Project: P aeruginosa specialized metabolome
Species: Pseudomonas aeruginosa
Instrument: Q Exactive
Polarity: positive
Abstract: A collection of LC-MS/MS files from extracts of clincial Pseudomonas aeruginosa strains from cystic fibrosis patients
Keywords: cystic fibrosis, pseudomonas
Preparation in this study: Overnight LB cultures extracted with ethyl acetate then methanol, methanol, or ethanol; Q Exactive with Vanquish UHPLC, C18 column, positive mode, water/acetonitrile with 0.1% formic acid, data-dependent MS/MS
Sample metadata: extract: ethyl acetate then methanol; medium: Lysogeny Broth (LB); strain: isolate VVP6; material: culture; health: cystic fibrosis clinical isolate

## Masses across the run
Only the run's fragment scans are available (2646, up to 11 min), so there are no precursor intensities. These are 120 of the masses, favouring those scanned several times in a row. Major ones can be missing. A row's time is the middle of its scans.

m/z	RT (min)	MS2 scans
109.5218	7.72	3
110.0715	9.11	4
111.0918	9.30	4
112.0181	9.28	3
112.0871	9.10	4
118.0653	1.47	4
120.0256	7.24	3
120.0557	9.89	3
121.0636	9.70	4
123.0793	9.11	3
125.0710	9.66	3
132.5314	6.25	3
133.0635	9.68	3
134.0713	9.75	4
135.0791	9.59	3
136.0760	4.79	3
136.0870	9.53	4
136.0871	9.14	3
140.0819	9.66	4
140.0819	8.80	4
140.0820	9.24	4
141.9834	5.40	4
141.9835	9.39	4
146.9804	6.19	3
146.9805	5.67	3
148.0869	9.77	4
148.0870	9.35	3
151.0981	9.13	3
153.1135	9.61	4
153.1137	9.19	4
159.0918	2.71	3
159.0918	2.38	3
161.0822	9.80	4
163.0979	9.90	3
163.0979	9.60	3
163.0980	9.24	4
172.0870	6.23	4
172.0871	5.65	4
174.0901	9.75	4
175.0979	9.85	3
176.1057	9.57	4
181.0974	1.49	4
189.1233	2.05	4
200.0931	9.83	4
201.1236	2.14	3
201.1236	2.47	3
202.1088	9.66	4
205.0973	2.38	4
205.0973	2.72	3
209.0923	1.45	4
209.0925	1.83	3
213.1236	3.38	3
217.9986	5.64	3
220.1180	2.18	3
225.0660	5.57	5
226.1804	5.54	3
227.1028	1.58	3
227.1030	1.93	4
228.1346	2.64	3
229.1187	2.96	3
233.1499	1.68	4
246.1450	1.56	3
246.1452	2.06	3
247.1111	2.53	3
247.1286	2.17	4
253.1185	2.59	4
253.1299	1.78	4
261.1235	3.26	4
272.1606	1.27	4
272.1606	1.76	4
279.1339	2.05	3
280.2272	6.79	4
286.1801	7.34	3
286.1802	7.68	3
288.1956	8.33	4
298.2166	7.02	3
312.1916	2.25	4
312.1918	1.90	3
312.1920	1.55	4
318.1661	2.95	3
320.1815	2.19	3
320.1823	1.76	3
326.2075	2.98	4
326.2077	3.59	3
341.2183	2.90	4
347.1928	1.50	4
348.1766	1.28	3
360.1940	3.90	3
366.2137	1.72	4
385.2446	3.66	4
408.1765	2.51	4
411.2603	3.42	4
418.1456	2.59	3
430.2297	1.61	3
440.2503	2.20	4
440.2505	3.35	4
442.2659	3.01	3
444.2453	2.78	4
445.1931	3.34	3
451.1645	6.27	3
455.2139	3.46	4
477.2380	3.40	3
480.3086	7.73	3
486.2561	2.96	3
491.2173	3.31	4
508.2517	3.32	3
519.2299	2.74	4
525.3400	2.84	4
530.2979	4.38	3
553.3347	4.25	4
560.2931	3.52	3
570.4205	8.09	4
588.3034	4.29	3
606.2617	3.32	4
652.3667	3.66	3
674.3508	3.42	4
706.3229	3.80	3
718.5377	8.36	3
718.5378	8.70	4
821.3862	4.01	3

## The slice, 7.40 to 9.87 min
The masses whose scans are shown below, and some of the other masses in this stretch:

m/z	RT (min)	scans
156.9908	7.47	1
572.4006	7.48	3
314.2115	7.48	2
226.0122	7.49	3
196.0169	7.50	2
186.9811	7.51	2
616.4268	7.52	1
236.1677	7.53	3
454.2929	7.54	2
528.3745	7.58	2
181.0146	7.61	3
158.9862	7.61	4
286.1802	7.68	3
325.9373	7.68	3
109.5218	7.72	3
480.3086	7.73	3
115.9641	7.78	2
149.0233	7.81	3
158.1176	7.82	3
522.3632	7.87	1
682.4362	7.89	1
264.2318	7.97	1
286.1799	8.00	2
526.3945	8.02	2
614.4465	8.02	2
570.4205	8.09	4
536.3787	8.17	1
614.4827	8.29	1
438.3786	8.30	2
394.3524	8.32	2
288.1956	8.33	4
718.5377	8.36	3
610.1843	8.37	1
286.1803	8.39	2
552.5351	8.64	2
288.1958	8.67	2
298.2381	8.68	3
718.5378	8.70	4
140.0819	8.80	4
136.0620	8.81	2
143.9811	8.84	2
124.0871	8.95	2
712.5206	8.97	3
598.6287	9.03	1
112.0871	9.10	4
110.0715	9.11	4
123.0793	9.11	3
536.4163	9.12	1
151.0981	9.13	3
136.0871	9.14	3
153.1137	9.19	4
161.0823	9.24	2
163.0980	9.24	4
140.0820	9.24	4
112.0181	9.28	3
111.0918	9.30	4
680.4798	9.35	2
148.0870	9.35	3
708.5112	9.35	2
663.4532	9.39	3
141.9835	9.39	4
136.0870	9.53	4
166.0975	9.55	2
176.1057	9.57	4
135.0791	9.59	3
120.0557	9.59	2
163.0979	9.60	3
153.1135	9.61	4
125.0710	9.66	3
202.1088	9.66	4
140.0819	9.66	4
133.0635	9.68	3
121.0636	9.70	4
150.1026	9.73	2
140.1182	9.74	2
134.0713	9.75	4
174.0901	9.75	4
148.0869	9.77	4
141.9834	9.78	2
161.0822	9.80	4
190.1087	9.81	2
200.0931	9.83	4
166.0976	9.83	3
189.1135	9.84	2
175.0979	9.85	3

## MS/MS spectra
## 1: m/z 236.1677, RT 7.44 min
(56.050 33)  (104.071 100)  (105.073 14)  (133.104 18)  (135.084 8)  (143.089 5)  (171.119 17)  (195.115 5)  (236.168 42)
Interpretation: Tentative formulas, best first: C11H26NO2S+, score 0.75. Top candidate: [M+H]+ of C11H25NO2S. Under C11H26NO2S+: peaks explained: 171.119 C10H19S+, 143.089 C8H15S+, 135.084 C6H15OS+, 133.104 C7H17S+, 104.071 C4H10NO2+, 56.050 C3H6N+.

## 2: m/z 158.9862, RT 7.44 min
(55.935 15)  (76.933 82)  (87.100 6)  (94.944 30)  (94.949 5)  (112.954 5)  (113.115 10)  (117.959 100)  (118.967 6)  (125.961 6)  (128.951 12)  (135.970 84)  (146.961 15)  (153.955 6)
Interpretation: Likely inorganic or metal-containing ion.

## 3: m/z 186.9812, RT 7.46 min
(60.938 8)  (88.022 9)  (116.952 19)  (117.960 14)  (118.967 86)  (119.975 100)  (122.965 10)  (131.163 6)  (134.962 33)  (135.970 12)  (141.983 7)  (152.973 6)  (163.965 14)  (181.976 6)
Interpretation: Likely inorganic or metal-containing ion.

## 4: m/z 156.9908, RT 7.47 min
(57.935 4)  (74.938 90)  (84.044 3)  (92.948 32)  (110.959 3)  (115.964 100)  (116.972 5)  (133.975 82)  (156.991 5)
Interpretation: Likely inorganic or metal-containing ion.

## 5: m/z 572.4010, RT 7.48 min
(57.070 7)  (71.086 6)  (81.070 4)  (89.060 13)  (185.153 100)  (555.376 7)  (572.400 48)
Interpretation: Peaks explained: 555.376 C27H55O11+, 185.153 C11H21O2+, 89.060 C4H9O2+, 57.070 C4H9+. [M+NH4]+ of C27H54O11, probably CCCCCCCCC(=O)OCCOCCOCCOCCOCCOCCOCCOCCOCCO. Likely class: Fatty Acyls.
Candidates for C27H54O11 [M+NH4]+, with the chance of each:
  0.71 CCCCCCCCC(=O)OCCOCCOCCOCCOCCOCCOCCOCCOCCO
  0.29 none of these

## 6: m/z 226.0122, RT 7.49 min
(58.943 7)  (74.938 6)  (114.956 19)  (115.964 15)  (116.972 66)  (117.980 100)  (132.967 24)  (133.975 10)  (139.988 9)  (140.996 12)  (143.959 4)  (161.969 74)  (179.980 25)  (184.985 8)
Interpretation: Likely inorganic or metal-containing ion.

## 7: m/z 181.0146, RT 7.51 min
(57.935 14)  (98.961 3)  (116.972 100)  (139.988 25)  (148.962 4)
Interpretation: Likely inorganic or metal-containing ion.

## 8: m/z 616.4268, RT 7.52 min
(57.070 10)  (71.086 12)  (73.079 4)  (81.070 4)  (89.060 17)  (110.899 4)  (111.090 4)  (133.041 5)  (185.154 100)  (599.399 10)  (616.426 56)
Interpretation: Assigned ions: 599.399 C29H59O12+, 185.154 C11H21O2+, 89.060 C4H9O2+, 81.070 C6H9+, 71.086 C5H11+, 57.070 C4H9+. Tentatively CCCCCCCCC(=O)OCCOCCOCCOCCOCCOCCOCCOCCOCCOCCO (C29H58O12, [M+NH4]+). Likely class: Fatty Acyls.
Candidates for C29H58O12 [M+NH4]+, with the chance of each:
  0.68 CCCCCCCCC(=O)OCCOCCOCCOCCOCCOCCOCCOCCOCCOCCO
  0.32 none of these

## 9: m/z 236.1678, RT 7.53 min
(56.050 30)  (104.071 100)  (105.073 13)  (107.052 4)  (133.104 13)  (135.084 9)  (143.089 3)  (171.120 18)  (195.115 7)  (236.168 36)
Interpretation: Tentative formulas, best first: C11H26NO2S+, score 0.81. Top candidate: [M+H]+ of C11H25NO2S. Under C11H26NO2S+: assigned ions: 171.120 C10H19S+, 104.071 C4H10NO2+, 56.050 C3H6N+.

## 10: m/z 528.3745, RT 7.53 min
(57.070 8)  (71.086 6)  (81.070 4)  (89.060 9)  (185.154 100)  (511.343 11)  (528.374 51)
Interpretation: Peaks explained: 185.154 C11H21O2+, 89.060 C4H9O2+, 71.086 C5H11+, 57.070 C4H9+. Tentatively CCCCCCCCC(=O)OCCOCCOCCOCCOCCOCCOCCOCCO (C25H50O10, [M+NH4]+). Likely class: Fatty Acyls.
Candidates for C25H50O10 [M+NH4]+, with the chance of each:
  0.66 CCCCCCCCC(=O)OCCOCCOCCOCCOCCOCCOCCOCCO
  0.34 none of these

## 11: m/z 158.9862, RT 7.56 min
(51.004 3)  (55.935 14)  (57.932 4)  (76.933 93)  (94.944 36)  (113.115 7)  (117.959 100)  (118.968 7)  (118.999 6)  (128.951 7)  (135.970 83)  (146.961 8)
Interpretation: Likely inorganic or metal-containing ion.

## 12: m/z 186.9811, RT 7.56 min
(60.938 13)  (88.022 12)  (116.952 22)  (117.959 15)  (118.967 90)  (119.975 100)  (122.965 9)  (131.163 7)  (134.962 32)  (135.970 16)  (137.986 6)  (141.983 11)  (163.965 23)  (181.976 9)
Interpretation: Likely inorganic or metal-containing ion.

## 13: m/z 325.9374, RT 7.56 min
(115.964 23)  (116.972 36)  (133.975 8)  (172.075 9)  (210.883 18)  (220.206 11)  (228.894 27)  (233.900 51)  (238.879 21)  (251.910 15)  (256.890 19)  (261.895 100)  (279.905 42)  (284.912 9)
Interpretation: Likely inorganic or metal-containing ion.

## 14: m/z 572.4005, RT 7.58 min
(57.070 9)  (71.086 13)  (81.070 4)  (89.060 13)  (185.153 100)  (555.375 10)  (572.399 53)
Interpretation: Assigned product ions: 555.375 C27H55O11+, 185.153 C11H21O2+, 89.060 C4H9O2+, 71.086 C5H11+, 57.070 C4H9+. [M+NH4]+ of C27H54O11, probably CCCCCCCCC(=O)OCCOCCOCCOCCOCCOCCOCCOCCOCCO. Likely class: Fatty Acyls.
Candidates for C27H54O11 [M+NH4]+, with the chance of each:
  0.71 CCCCCCCCC(=O)OCCOCCOCCOCCOCCOCCOCCOCCOCCO
  0.29 none of these

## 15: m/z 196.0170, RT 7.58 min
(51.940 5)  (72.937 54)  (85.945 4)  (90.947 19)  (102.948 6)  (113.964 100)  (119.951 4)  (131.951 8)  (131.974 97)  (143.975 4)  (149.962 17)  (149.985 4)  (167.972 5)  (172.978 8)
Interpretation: Likely inorganic or metal-containing ion.

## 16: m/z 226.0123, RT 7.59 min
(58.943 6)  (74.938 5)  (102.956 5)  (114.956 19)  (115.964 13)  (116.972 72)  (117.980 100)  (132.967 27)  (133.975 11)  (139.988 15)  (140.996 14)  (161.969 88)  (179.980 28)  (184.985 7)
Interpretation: Likely inorganic or metal-containing ion.

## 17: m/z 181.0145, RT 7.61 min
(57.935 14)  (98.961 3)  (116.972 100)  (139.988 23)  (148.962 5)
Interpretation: Likely inorganic or metal-containing ion.

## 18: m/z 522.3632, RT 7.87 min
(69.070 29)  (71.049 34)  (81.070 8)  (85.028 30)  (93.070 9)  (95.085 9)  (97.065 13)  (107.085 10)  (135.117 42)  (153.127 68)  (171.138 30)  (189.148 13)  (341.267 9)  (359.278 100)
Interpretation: Peaks explained: 359.278 C20H39O5+, 153.127 C10H17O+, 135.117 C10H15+, 71.049 C4H7O+. Rha-C10-C10, CCCCCCCC(CC(=O)O)OC(=O)CC(CCCCCCC)OC1OC(C)C(O)C(O)C1O or a close isomer (C26H48O9, [M+NH4]+). Likely class: Fatty Acyls.
Candidates for C26H48O9 [M+NH4]+, with the chance of each:
  0.48 Rha-C10-C10, CCCCCCCC(CC(=O)O)OC(=O)CC(CCCCCCC)OC1OC(C)C(O)C(O)C1O
  0.07 CCCCCCCCCCCC(CC(=O)OC(CCC)CC(=O)O)OC1OC(C)C(O)C(O)C1O
  0.45 none of these

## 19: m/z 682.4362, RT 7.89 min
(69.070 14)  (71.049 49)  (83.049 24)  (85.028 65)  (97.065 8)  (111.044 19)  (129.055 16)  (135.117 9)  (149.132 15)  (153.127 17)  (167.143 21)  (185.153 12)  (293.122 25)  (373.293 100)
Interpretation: Fragment formulas: 85.028 C4H5O2+, 71.049 C4H7O+. Ion C33H64NO13+, likely [M+NH4]+ of C33H60O13; structure open.

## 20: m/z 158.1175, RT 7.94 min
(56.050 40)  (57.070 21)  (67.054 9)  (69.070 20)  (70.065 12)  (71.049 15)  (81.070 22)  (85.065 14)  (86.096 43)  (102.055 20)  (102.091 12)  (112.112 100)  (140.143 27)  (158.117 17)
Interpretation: Fragment formulas: 112.112 C7H14N+, 86.096 C5H12N+, 81.070 C6H9+, 56.050 C3H6N+. Ion C8H16NO2+, likely [M+H]+ of C8H15NO2; structure open.

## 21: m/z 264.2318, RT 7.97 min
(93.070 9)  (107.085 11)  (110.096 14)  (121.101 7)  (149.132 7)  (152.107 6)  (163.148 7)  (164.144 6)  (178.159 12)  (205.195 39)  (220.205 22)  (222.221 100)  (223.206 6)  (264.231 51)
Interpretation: Fragment formulas: 222.221 C15H28N+, 205.195 C15H25+. Ion formula C17H30NO+; adduct and structure open.

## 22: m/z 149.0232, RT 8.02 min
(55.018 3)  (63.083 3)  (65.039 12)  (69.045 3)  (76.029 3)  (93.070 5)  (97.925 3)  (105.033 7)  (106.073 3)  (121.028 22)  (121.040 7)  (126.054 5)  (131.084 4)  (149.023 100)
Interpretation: Assigned product ions: 121.028 C7H5O2+, 105.033 C7H5O+, 65.039 C5H5+. Ion formula C8H5O3+; adduct and structure open.

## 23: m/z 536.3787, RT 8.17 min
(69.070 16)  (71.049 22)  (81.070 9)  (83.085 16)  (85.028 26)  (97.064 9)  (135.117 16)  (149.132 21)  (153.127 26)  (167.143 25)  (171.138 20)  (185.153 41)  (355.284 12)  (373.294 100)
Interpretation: Assigned product ions: 373.294 C21H41O5+, 185.153 C11H21O2+, 153.127 C10H17O+, 85.028 C4H5O2+. Ion C27H54NO9+, likely [M+NH4]+ of C27H50O9; structure open.
Candidates for C27H50O9 [M+NH4]+, with the chance of each:
  0.07 CCCCCCCCC(CC(=O)OC(CCCCCCC)CC(=O)O)OC1OC(C)C(O)C(O)C1O
  0.03 CCCCCCCCC(CC(=O)O)OC(=O)CC(CCCCCCC)OC1OC(C)C(O)C(O)C1O (in silico)
  0.90 none of these

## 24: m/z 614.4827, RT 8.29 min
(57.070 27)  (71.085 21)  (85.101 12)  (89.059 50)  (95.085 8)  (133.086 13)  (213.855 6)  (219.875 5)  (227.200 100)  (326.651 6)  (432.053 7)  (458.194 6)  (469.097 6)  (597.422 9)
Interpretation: Fragments: 227.200 C14H27O2+, 89.059 C4H9O2+, 71.085 C5H11+, 57.070 C4H9+. Ion C31H68NO10+, likely [M+NH4]+ of C31H64O10; structure open. Likely class: Organooxygen compounds.
Candidates for C31H64O10 [M+NH4]+, with the chance of each:
  0.25 CCCCCCCCCCCCCOCCOCCOCCOCCOCCOCCOCCOCCOCCO
  0.07 CC(C)CCCCCCCCCCOCCOCCOCCOCCOCCOCCOCCOCCOCCO
  0.68 none of these

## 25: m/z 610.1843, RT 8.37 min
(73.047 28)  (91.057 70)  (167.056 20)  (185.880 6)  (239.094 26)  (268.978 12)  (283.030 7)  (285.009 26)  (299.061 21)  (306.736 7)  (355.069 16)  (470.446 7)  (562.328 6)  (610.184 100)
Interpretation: Likely siloxane background ion.

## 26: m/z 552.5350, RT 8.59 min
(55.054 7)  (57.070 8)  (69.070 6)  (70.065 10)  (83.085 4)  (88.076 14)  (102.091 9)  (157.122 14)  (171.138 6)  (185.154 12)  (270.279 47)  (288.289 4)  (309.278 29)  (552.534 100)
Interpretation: Ion formula probably C35H70NO3+.

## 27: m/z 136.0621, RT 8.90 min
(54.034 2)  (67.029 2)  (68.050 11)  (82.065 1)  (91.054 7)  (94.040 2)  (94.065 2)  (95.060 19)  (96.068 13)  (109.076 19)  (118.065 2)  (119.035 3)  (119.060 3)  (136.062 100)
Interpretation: Assigned ions: 119.035 C5H3N4+, 54.034 C3H4N+. Ion formula C5H6N5+; adduct and structure open.

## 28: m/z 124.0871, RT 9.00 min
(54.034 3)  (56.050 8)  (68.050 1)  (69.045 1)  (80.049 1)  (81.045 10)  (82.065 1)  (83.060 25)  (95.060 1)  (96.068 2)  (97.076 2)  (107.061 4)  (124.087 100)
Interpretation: Fragment formulas: 107.061 C6H7N2+, 83.060 C4H7N2+, 81.045 C4H5N2+, 80.049 C5H6N+, 56.050 C3H6N+, 54.034 C3H4N+. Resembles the [M+H]+ spectrum of 5-methylcytosine (Cc1cnc(=O)[nH]c1N, m/z 126.0662); the precursor differs by +CH2 -O. Likely C6H9N3, observed as [M+H]+. The formula is firmer than the structure.

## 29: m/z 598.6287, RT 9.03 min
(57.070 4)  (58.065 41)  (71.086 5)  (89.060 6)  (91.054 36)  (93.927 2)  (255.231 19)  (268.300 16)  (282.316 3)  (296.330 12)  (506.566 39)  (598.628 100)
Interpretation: Fragment formulas: 506.566 C35H72N+, 91.054 C7H7+, 58.065 C3H8N+. Ion formula C42H80N+; adduct and structure open. Likely class: Benzene and substituted derivatives.

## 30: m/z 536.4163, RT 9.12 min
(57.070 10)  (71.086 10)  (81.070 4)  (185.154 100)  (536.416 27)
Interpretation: Assigned ions: 185.154 C11H21O2+, 81.070 C6H9+, 71.086 C5H11+, 57.070 C4H9+. Ion formula C28H58NO8+; adduct and structure open. Likely class: Glycerolipids.

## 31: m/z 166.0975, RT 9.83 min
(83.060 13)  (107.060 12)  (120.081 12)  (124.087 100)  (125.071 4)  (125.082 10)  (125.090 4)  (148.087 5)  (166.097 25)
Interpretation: Peaks explained: 124.087 C6H10N3+, 83.060 C4H7N2+. Ion C8H12N3O+, likely [M+H]+ of C8H11N3O; structure open.
Candidates for C8H11N3O [M+H]+, with the chance of each:
  0.07 N-(2,5-dimethylpyrimidin-4-yl)acetamide, CC(=O)Nc1nc(C)ncc1C (in silico)
  0.04 CC(=O)Nc1cnc(C)nc1C (in silico)
  0.89 none of these

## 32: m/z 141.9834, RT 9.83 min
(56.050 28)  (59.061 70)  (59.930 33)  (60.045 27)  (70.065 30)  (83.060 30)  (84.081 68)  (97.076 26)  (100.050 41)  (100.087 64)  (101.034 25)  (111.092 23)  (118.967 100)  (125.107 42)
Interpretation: Not annotated.

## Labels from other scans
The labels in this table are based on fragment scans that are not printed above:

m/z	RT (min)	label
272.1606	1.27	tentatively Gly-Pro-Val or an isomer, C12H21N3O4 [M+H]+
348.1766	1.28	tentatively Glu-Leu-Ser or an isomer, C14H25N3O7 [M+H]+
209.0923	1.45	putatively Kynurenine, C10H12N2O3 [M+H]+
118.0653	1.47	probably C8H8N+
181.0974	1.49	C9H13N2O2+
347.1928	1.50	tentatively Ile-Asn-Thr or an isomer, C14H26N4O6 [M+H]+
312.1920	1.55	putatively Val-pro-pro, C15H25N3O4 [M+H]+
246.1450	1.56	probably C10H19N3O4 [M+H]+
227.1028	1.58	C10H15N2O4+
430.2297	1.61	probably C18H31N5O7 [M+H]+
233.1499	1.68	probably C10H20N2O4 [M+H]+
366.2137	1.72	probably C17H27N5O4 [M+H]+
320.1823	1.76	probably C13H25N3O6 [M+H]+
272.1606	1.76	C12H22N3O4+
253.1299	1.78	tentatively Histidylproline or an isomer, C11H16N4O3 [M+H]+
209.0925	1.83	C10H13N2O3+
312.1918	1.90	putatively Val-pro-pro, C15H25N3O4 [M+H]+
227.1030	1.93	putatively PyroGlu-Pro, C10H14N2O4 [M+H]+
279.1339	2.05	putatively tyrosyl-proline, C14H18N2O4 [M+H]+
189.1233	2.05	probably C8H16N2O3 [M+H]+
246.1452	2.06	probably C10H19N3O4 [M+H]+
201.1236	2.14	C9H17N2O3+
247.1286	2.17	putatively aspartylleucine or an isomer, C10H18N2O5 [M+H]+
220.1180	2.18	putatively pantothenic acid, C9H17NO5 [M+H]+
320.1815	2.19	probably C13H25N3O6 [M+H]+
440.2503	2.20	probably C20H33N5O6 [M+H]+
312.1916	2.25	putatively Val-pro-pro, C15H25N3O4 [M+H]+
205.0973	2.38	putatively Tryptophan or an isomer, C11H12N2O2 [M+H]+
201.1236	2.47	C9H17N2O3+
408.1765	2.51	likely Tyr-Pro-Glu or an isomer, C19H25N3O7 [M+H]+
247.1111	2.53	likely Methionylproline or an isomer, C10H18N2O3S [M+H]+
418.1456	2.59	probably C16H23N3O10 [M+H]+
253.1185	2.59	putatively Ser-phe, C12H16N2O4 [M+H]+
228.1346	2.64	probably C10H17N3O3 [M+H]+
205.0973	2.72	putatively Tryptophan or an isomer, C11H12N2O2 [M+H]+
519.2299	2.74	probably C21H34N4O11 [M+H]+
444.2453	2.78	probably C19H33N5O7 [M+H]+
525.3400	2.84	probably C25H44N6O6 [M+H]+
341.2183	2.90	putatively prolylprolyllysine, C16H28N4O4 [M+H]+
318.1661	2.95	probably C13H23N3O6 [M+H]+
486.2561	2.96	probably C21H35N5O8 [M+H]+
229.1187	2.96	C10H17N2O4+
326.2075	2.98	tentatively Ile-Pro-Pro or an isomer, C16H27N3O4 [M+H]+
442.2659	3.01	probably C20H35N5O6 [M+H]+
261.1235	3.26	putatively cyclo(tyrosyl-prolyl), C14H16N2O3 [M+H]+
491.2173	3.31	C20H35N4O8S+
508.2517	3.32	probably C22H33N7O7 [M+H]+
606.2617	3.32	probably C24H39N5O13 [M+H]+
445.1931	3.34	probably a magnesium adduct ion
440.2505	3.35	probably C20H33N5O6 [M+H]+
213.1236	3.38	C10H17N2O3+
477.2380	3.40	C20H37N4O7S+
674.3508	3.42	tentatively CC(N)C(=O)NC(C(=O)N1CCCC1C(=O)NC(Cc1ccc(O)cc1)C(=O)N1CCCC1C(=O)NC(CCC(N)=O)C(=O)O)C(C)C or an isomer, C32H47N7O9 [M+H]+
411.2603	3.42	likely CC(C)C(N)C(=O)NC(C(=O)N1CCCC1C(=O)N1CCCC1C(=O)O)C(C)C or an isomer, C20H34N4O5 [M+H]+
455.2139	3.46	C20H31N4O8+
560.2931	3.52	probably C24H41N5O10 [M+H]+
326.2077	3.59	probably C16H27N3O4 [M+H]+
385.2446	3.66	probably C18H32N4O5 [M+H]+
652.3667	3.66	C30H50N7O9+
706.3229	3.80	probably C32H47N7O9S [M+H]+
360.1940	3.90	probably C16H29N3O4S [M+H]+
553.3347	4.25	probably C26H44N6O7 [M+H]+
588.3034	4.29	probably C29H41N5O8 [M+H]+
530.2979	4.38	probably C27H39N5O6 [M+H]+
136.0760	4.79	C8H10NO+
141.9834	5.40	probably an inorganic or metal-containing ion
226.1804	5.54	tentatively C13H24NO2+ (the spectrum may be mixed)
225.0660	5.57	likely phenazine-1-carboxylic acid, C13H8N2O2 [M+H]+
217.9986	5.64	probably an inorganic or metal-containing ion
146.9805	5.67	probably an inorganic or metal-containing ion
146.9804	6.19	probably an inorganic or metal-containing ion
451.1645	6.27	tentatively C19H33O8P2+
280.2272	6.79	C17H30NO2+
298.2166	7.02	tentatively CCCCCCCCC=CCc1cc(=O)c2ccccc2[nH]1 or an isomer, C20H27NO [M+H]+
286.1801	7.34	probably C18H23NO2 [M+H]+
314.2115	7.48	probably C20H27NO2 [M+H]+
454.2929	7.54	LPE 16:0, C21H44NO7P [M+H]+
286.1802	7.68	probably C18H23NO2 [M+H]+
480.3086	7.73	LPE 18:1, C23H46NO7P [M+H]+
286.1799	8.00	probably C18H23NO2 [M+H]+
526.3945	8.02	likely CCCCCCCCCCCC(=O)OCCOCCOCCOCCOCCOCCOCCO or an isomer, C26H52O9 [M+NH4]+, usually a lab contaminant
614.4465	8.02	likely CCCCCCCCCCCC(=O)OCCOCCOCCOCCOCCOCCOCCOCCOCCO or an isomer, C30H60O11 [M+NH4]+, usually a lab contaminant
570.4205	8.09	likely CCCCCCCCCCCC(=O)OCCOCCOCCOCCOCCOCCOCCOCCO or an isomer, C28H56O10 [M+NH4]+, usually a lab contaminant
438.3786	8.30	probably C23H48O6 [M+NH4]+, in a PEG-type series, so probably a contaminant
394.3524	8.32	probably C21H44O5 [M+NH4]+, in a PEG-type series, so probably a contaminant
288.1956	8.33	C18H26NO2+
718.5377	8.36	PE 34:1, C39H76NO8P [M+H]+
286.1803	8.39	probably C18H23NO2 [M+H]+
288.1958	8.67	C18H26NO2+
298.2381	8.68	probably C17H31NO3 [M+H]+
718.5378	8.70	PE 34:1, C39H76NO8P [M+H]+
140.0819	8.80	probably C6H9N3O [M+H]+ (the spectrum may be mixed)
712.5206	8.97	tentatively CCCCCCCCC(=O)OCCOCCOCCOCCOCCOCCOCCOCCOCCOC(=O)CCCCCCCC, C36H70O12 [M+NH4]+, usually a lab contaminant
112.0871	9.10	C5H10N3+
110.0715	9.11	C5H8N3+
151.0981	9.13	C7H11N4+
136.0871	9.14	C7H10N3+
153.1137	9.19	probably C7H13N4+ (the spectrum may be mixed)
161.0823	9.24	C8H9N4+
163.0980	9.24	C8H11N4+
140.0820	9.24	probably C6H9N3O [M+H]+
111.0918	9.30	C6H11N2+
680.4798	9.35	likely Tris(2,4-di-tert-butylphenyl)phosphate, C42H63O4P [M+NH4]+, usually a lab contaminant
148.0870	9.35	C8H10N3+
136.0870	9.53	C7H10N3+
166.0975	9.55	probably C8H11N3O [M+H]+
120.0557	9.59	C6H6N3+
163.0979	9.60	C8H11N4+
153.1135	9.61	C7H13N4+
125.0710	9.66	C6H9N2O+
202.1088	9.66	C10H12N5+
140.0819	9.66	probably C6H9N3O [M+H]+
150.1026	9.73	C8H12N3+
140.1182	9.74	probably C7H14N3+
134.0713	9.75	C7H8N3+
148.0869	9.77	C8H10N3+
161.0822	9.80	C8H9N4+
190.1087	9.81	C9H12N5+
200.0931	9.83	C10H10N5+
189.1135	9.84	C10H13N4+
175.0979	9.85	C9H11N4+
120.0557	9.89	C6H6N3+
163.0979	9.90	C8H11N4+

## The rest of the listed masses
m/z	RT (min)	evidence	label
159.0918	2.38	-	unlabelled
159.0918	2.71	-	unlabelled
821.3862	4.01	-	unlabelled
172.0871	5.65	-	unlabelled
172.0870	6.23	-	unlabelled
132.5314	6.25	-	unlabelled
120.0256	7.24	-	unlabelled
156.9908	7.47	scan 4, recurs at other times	probably an inorganic or metal-containing ion (perhaps background, or a peak's tail)
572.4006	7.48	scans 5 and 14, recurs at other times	likely CCCCCCCCC(=O)OCCOCCOCCOCCOCCOCCOCCOCCOCCO, C27H54O11 [M+NH4]+, usually a lab contaminant (perhaps background, or a peak's tail)
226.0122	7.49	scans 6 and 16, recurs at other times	probably an inorganic or metal-containing ion (perhaps background, or a peak's tail)
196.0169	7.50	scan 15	probably an inorganic or metal-containing ion
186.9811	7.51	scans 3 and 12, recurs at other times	probably an inorganic or metal-containing ion (perhaps background, or a peak's tail)
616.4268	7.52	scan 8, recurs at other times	tentatively CCCCCCCCC(=O)OCCOCCOCCOCCOCCOCCOCCOCCOCCOCCO, C29H58O12 [M+NH4]+, usually a lab contaminant (perhaps background, or a peak's tail)
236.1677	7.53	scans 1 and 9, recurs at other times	unlabelled (perhaps background, or a peak's tail)
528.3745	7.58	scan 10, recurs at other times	tentatively CCCCCCCCC(=O)OCCOCCOCCOCCOCCOCCOCCOCCO, C25H50O10 [M+NH4]+, usually a lab contaminant (perhaps background, or a peak's tail)
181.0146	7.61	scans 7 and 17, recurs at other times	probably an inorganic or metal-containing ion (perhaps background, or a peak's tail)
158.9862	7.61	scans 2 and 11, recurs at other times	probably an inorganic or metal-containing ion (perhaps background, or a peak's tail)
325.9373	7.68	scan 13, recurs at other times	probably an inorganic or metal-containing ion (perhaps background, or a peak's tail)
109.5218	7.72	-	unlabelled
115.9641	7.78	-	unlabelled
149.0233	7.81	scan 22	C8H5O3+
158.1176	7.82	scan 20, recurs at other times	probably C8H15NO2 [M+H]+ (perhaps background, or a peak's tail)
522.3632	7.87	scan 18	Rha-C10-C10 or an isomer, C26H48O9 [M+NH4]+
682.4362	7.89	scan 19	probably C33H60O13 [M+NH4]+
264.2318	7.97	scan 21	C17H30NO+
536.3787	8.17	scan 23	probably C27H50O9 [M+NH4]+
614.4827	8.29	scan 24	probably C31H64O10 [M+NH4]+, in a PEG-type series, so probably a contaminant
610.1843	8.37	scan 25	probably a siloxane background ion
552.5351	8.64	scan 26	tentatively C35H70NO3+
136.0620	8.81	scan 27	probably C5H6N5+
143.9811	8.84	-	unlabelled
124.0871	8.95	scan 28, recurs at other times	probably C6H9N3 [M+H]+ (perhaps background, or a peak's tail)
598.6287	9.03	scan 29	C42H80N+
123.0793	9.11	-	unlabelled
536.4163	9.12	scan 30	C28H58NO8+
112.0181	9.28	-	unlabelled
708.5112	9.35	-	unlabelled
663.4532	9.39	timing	probably [M+H]+ of the molecule that gives 680.4798 (likely Tris(2,4-di-tert-butylphenyl)phosphate), usually a lab contaminant
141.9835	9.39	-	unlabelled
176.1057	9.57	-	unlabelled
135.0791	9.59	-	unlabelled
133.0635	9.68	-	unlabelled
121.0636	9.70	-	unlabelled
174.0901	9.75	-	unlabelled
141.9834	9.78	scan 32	unlabelled
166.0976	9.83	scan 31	probably C8H11N3O [M+H]+

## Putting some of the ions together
- At 9.35 min, 2 masses probably come from one molecule, likely Tris(2,4-di-tert-butylphenyl)phosphate (C42H63O4P), usually a lab contaminant: 680.4798 [M+NH4]+ and 663.4532 [M+H]+.